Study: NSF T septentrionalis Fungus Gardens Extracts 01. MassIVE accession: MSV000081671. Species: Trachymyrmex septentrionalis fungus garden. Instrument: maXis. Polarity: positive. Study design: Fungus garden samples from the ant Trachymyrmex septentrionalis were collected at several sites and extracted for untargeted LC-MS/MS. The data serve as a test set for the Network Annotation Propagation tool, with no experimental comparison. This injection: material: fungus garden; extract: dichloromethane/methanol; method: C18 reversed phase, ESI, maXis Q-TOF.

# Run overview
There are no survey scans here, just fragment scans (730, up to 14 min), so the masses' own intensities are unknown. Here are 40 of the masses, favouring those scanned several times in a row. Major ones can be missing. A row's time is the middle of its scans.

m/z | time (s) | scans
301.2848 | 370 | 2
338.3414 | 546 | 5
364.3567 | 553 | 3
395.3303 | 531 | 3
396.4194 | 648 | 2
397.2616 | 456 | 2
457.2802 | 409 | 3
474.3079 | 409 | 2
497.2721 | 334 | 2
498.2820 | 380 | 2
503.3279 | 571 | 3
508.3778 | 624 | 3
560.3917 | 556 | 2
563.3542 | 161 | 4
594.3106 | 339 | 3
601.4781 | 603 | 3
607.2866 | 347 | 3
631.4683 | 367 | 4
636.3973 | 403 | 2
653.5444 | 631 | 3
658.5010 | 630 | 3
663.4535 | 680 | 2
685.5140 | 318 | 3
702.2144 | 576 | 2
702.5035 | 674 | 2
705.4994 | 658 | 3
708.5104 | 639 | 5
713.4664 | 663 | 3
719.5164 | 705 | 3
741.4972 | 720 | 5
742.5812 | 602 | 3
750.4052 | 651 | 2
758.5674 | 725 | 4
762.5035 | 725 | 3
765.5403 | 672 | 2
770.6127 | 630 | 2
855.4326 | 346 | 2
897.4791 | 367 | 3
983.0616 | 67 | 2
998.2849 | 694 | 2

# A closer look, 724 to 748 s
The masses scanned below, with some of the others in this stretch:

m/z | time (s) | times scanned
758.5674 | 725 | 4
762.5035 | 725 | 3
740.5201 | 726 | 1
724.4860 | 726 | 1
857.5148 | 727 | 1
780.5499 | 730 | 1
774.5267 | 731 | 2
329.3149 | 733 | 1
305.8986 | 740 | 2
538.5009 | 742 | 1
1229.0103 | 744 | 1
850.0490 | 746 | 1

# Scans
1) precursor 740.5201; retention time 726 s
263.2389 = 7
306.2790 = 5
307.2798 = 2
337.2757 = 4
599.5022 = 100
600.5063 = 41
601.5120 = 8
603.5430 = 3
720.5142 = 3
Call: PE 36:4, C41H74NO8P, [M+H]+; phosphatidylethanolamine by its class-specific fragments.

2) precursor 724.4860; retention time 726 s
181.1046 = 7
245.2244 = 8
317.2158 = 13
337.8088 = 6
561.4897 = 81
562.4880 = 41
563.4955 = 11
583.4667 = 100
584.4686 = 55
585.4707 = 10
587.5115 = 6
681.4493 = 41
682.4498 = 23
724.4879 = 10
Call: Precursor loses C2H8NO4P to 583.4667. Ion formula probably C38H72NNaO8P+.

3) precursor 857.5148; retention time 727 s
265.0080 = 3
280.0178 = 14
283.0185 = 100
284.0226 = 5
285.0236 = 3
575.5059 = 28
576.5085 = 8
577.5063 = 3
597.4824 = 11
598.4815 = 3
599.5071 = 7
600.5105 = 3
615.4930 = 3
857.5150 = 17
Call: C43H79NaO13P+; most likely C43H79O13P as [M+Na]+. No structure assigned.

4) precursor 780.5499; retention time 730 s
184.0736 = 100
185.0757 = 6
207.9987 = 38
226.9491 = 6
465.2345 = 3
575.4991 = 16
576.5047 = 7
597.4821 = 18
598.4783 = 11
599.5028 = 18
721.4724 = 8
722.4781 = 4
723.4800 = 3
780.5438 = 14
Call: Ion formula C42H80NNaO8P+; adduct and structure open. Likely class: Glycerophospholipids. This ion alone may not settle the call.

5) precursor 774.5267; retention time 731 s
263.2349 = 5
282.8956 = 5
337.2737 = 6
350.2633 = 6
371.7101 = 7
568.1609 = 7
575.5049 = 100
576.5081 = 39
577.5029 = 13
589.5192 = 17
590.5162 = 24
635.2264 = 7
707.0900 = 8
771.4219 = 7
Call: C41H77NO10P+; most likely C41H76NO10P as [M+H]+. No structure assigned. Likely class: Glycerophospholipids.

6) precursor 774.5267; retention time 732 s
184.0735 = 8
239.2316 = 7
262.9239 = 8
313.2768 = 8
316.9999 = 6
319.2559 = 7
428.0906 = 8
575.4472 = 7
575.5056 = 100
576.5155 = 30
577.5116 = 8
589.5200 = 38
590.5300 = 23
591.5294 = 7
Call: Fragments are those of a phosphatidylserine. Mass fits PS 35:2, C41H76NO10P, as [M+H]+.

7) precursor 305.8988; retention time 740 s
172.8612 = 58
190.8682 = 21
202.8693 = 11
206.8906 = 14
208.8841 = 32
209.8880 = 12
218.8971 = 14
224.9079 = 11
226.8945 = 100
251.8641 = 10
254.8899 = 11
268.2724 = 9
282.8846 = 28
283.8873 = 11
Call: Reads as inorganic or metal-containing ion.

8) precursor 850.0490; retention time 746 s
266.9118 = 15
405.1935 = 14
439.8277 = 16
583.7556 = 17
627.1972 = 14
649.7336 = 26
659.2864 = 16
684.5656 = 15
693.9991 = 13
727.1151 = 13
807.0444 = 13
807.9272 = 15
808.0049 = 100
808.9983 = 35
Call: Precursor loses C3H6 to 808.0049, HNCO to 807.0444. No formula scored well. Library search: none.

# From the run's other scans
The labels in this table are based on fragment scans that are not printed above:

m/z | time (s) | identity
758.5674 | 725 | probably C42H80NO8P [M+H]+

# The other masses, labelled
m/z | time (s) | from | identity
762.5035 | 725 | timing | probably [M+Na]+ of the molecule that gives 740.5201 (PE 36:4)
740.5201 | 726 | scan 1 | PE 36:4, C41H74NO8P [M+H]+
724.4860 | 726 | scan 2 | tentatively C38H72NNaO8P+
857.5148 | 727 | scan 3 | probably C43H79O13P [M+Na]+
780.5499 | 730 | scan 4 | probably C42H80NNaO8P+
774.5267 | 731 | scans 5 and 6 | PS 35:2, C41H76NO10P [M+H]+
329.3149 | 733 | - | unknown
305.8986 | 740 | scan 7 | probably an inorganic or metal-containing ion
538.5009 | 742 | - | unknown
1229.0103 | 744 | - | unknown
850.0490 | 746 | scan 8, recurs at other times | unknown (perhaps background, or a peak's tail)

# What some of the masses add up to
- At 726 s, 2 masses probably come from one molecule, PE 36:4 (C41H74NO8P): 740.5201 [M+H]+ and 762.5035 [M+Na]+.